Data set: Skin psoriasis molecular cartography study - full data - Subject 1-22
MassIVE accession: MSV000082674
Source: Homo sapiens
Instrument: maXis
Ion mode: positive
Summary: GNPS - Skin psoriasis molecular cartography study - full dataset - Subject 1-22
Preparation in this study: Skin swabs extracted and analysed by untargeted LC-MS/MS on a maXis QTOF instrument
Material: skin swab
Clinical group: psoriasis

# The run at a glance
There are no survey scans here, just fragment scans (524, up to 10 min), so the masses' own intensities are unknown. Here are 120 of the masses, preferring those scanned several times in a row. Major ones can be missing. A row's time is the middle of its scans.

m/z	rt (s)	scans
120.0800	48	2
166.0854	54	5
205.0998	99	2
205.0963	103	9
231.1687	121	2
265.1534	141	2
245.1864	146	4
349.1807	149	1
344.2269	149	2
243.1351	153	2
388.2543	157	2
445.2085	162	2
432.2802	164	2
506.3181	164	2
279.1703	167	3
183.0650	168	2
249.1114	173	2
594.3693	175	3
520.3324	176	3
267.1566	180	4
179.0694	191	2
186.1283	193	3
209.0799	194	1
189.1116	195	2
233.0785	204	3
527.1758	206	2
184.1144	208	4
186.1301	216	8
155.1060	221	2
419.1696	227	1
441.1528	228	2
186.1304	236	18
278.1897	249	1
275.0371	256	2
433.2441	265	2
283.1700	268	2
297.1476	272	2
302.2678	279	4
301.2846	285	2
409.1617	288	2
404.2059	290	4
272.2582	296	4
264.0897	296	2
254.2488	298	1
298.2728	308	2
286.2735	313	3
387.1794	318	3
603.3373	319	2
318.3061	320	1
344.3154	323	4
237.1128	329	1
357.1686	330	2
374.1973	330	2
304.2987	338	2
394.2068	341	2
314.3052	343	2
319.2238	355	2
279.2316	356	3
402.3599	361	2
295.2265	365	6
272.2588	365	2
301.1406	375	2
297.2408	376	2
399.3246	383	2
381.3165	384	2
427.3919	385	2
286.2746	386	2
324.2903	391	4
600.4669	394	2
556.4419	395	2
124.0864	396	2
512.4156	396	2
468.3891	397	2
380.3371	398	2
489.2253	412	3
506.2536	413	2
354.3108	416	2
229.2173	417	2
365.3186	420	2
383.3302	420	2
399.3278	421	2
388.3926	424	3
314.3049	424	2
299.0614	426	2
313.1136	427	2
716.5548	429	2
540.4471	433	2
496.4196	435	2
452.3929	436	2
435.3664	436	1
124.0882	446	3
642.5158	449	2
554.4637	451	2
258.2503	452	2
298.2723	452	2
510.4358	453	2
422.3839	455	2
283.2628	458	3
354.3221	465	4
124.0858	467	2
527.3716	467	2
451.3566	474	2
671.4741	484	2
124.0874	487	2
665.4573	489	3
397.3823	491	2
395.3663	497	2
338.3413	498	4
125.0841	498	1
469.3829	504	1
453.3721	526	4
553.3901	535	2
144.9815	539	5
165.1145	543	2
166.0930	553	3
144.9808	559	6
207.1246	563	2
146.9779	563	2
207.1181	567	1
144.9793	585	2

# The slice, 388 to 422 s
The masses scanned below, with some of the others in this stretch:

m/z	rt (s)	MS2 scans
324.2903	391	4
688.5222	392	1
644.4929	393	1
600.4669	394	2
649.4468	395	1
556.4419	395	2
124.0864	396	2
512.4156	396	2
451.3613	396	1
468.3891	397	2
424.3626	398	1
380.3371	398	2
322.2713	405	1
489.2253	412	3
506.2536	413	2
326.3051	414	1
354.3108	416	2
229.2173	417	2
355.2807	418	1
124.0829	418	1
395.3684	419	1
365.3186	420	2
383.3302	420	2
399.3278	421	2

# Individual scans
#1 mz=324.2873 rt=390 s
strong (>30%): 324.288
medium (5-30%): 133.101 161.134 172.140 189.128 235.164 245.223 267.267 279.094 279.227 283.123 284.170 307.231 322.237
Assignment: Ion formula probably C20H38NO2+. This scan alone may not settle the call.

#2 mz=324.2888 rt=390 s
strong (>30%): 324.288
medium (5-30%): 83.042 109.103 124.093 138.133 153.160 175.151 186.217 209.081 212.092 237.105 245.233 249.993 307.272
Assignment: Ion formula C20H38NO2+; adduct and structure open. This scan alone may not settle the call. Some main peaks are unassigned, so the spectrum may be mixed.

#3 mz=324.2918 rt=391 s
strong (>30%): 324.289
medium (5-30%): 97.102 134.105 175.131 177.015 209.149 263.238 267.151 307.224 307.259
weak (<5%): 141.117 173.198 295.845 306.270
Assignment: Ion formula probably C20H38NO2+. This scan alone may not settle the call.

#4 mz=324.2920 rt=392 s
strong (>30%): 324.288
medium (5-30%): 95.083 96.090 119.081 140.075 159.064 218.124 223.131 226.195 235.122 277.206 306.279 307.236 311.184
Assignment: Ion formula probably C20H38NO2+. This scan alone may not settle the call.

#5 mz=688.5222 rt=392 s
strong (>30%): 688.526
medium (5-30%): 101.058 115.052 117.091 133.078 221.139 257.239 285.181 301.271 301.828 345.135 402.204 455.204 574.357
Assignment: Ion formula probably C34H74NO12+. This scan alone may not settle the call.

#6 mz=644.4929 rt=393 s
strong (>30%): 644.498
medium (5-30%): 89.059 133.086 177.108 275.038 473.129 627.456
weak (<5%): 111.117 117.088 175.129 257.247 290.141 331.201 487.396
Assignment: Ion formula probably C32H70NO11+. This scan alone may not settle the call.

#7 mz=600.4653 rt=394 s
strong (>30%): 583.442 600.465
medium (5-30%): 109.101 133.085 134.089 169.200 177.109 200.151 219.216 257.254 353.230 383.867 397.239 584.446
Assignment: Ion formula C30H66NO10+; adduct and structure open. This scan alone may not settle the call.

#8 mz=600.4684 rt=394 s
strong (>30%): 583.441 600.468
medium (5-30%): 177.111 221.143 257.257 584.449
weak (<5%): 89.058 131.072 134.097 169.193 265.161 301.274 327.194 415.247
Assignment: Tentatively Polidocanol, CCCCCCCCCCCCOCCOCCOCCOCCOCCOCCOCCOCCOCCO or a related isomer (C30H62O10, [M+NH4]+). Confidence 0.58.
Annotated peaks:
- 177.111 = C8H17O4+
- 301.274 = C18H37O3+
- 583.441 = C30H63O10+ (NH3 lost)
- 600.468 = C30H66NO10+ (precursor)

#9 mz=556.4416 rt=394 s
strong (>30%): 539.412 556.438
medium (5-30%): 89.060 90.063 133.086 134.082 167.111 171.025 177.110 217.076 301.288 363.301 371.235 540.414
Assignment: Ion C28H62NO9+, likely [M+NH4]+ of C28H58O9; structure open.

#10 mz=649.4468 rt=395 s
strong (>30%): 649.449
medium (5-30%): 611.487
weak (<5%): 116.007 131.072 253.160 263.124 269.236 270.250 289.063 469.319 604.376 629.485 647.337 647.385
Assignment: Ion formula probably C32H66NaO11+. This ion alone may not settle the call.

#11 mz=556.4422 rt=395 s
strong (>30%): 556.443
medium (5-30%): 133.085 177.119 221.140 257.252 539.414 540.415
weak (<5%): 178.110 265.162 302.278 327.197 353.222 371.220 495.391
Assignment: [M+NH4]+ of C28H58O9; probably Octaethylene glycol monododecyl ether, CCCCCCCCCCCCOCCOCCOCCOCCOCCOCCOCCOCCO or a near isomer.

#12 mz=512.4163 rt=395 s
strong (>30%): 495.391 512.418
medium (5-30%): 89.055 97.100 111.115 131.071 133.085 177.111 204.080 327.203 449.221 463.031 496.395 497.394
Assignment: Ion formula probably C26H58NO8+. Confidence 0.58.
Annotated peaks:
- 97.100 = C7H13+
- 131.071 = C6H11O3+
- 133.085 = C6H13O3+
- 177.111 = C8H17O4+
- 327.203 = C14H31O8+
- 495.391 = C26H55O8+ (NH3 lost)
- 512.418 = C26H58NO8+ (precursor)
Ranked candidates for C26H54O8 [M+NH4]+:
- Dodecylheptaglycol, CCCCCCCCCCCCOCCOCCOCCOCCOCCOCCOCCO, p=0.43
- other, p=0.57

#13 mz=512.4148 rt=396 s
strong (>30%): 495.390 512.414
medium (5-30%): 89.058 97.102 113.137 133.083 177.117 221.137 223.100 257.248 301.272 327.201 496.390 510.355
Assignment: Ion C26H58NO8+, likely [M+NH4]+ of C26H54O8; structure open. This scan alone may not settle the call. Confidence 0.72.
Annotated peaks:
- 97.102 = C7H13+
- 221.137 = C10H21O5+
- 257.248 = C16H33O2+
- 327.201 = C14H31O8+
- 495.390 = C26H55O8+ (NH3 lost)
- 512.414 = C26H58NO8+ (precursor)
Ranked candidates for C26H54O8 [M+NH4]+:
- Dodecylheptaglycol, CCCCCCCCCCCCOCCOCCOCCOCCOCCOCCOCCO, p=0.33
- other, p=0.67

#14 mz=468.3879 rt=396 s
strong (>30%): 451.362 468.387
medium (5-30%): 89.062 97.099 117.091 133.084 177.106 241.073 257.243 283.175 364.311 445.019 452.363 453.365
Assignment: Ion C24H54NO7+, likely [M+NH4]+ of C24H50O7; structure open. This scan alone may not settle the call. Confidence 0.70.
Annotated peaks:
- 117.091 = C6H13O2+
- 283.175 = C12H27O7+
- 451.362 = C24H51O7+ (NH3 lost)
- 468.387 = C24H54NO7+ (precursor)
Ranked candidates for C24H50O7 [M+NH4]+:
- Hexaethylene glycol monododecyl ether, CCCCCCCCCCCCOCCOCCOCCOCCOCCOCCO, p=0.24
- other, p=0.76

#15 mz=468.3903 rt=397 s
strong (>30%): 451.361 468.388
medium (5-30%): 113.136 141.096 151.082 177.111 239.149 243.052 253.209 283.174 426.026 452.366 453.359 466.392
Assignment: Ion C24H54NO7+, likely [M+NH4]+ of C24H50O7; structure open. This scan alone may not settle the call. Confidence 0.70.
Annotated peaks:
- 239.149 = C10H23O6+
- 283.174 = C12H27O7+
- 451.361 = C24H51O7+ (NH3 lost)
- 468.388 = C24H54NO7+ (precursor)
Ranked candidates for C24H50O7 [M+NH4]+:
- Hexaethylene glycol monododecyl ether, CCCCCCCCCCCCOCCOCCOCCOCCOCCOCCO, p=0.24
- other, p=0.76

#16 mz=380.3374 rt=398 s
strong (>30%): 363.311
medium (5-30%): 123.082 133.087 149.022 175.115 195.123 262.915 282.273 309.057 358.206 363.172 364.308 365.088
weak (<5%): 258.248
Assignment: [M+NH4]+ of C20H42O5; probably 3,6,9,12-Tetraoxatetracosan-1-ol, CCCCCCCCCCCCOCCOCCOCCOCCO or a near isomer. Confidence 0.77.
Annotated peaks:
- 195.123 = C8H19O5+
- 363.311 = C20H43O5+ (NH3 lost)

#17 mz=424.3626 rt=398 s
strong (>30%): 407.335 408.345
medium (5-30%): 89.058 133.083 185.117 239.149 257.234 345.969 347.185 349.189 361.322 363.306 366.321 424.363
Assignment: [M+NH4]+ of C22H46O6; probably Laureth-5, CCCCCCCCCCCCOCCOCCOCCOCCOCCO or a near isomer. Confidence 0.77.
Annotated peaks:
- 185.117 = C10H17O3+
- 239.149 = C10H23O6+
- 407.335 = C22H47O6+ (NH3 lost)
- 424.363 = C22H50NO6+ (precursor)

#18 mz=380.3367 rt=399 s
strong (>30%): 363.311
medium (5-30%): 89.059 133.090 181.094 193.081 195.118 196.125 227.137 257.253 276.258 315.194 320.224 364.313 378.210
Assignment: [M+NH4]+ of C20H42O5; probably 3,6,9,12-Tetraoxatetracosan-1-ol, CCCCCCCCCCCCOCCOCCOCCOCCO or a near isomer. This scan alone may not settle the call. Confidence 0.76.
Annotated peaks:
- 363.311 = C20H43O5+ (NH3 lost)

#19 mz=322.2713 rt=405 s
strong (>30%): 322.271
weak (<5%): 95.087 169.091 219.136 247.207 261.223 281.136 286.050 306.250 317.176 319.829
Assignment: Ion formula C18H37NNaO2+; adduct and structure open. This ion alone may not settle the call.

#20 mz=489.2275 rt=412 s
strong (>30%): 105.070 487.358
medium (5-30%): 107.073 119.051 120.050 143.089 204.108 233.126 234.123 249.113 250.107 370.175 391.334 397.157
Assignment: Ion formula probably C30H33O6+. This ion alone may not settle the call. Confidence 0.90.
Annotated peaks:
- 105.070 = C8H9+
- 249.113 = C14H17O4+
- 370.175 = C22H26O5+•

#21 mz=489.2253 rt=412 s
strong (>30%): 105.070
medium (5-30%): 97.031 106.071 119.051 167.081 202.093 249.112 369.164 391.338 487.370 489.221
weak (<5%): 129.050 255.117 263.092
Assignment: Ion formula probably C30H33O6+. This ion alone may not settle the call. Confidence 0.89.
Annotated peaks:
- 105.070 = C8H9+
- 249.112 = C14H17O4+
- 255.117 = C20H15+
- 263.092 = C14H15O5+
- 369.164 = C29H21+
- 489.221 = C30H33O6+ (precursor)

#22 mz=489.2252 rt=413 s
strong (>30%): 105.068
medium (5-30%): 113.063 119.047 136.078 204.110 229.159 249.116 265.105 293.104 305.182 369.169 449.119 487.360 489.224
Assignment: Ion formula probably C30H33O6+. This ion alone may not settle the call.

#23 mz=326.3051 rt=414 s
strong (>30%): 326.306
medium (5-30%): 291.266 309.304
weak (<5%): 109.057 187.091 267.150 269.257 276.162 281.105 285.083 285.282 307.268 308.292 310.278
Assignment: Ion formula C20H40NO2+; adduct and structure open.

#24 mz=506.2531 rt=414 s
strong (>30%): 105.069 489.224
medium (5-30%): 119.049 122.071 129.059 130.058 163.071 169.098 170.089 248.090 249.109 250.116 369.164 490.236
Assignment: Neutral losses: NH3 to 489.224. Small ions: 105.069 C8H9+. No formula scored well. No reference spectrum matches.

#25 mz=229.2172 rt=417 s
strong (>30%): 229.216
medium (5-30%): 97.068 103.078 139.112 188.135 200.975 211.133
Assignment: Ion formula probably C14H29O2+. This scan alone may not settle the call.

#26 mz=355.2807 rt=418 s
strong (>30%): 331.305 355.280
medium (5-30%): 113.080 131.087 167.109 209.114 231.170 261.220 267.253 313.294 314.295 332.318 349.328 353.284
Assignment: Ion formula probably C19H40NaO4+. This ion alone may not settle the call.

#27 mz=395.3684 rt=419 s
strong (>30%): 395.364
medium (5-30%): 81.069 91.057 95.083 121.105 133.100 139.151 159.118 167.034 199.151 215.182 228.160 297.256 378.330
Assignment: Ion formula probably C29H47+. This scan alone may not settle the call.

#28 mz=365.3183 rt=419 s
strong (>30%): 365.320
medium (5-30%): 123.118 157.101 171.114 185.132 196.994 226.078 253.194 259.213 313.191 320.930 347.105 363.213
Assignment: Ion formula probably C25H42Na+. This ion alone may not settle the call.

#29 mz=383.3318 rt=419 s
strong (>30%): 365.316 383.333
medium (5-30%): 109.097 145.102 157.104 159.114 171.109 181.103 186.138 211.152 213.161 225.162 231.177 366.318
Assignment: Ion formula probably C27H43O+.

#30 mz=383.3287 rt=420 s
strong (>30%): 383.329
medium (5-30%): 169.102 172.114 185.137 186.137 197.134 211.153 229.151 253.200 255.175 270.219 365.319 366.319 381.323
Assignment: Neutral losses: H2O to 365.319. Small ions: 169.102 C13H13+. No formula scored well. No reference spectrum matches.

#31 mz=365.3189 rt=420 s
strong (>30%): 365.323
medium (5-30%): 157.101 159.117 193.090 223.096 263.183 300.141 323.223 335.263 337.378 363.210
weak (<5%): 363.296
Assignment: Small ions: 159.117 C12H15+, 157.101 C12H13+. No formula scored well. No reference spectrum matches.

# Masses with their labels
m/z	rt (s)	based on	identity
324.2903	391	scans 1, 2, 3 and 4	tentatively C20H38NO2+
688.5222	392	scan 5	tentatively C34H74NO12+, in a PEG-type series, so probably a contaminant
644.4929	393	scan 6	tentatively C32H70NO11+, in a PEG-type series, so probably a contaminant
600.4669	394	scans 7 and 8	tentatively Polidocanol or an isomer, C30H62O10 [M+NH4]+, usually a lab contaminant
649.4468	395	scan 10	tentatively C32H66NaO11+
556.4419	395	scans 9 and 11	likely Octaethylene glycol monododecyl ether or an isomer, C28H58O9 [M+NH4]+, usually a lab contaminant
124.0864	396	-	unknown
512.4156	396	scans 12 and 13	probably C26H54O8 [M+NH4]+, in a PEG-type series, so probably a contaminant
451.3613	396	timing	probably [M+H]+ of the molecule that gives 468.3891 (C24H50O7), in a PEG-type series, so probably a contaminant
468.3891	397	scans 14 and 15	probably C24H50O7 [M+NH4]+, in a PEG-type series, so probably a contaminant
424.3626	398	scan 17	likely Laureth-5 or an isomer, C22H46O6 [M+NH4]+, usually a lab contaminant
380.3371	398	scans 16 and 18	likely 3,6,9,12-Tetraoxatetracosan-1-ol or an isomer, C20H42O5 [M+NH4]+, usually a lab contaminant
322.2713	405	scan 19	probably C18H37NNaO2+
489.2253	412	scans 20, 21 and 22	tentatively C30H33O6+
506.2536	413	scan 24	unknown
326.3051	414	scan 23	probably C20H40NO2+
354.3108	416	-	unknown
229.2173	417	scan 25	tentatively C14H29O2+
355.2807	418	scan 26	tentatively C19H40NaO4+
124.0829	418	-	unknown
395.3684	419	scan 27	tentatively C29H47+
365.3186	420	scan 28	tentatively C25H42Na+
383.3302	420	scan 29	tentatively C27H43O+
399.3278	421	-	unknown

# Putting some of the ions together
- At 397 s, 2 masses probably come from one molecule, C24H50O7, in a PEG-type series, so probably a contaminant: 468.3891 [M+NH4]+ and 451.3613 [M+H]+.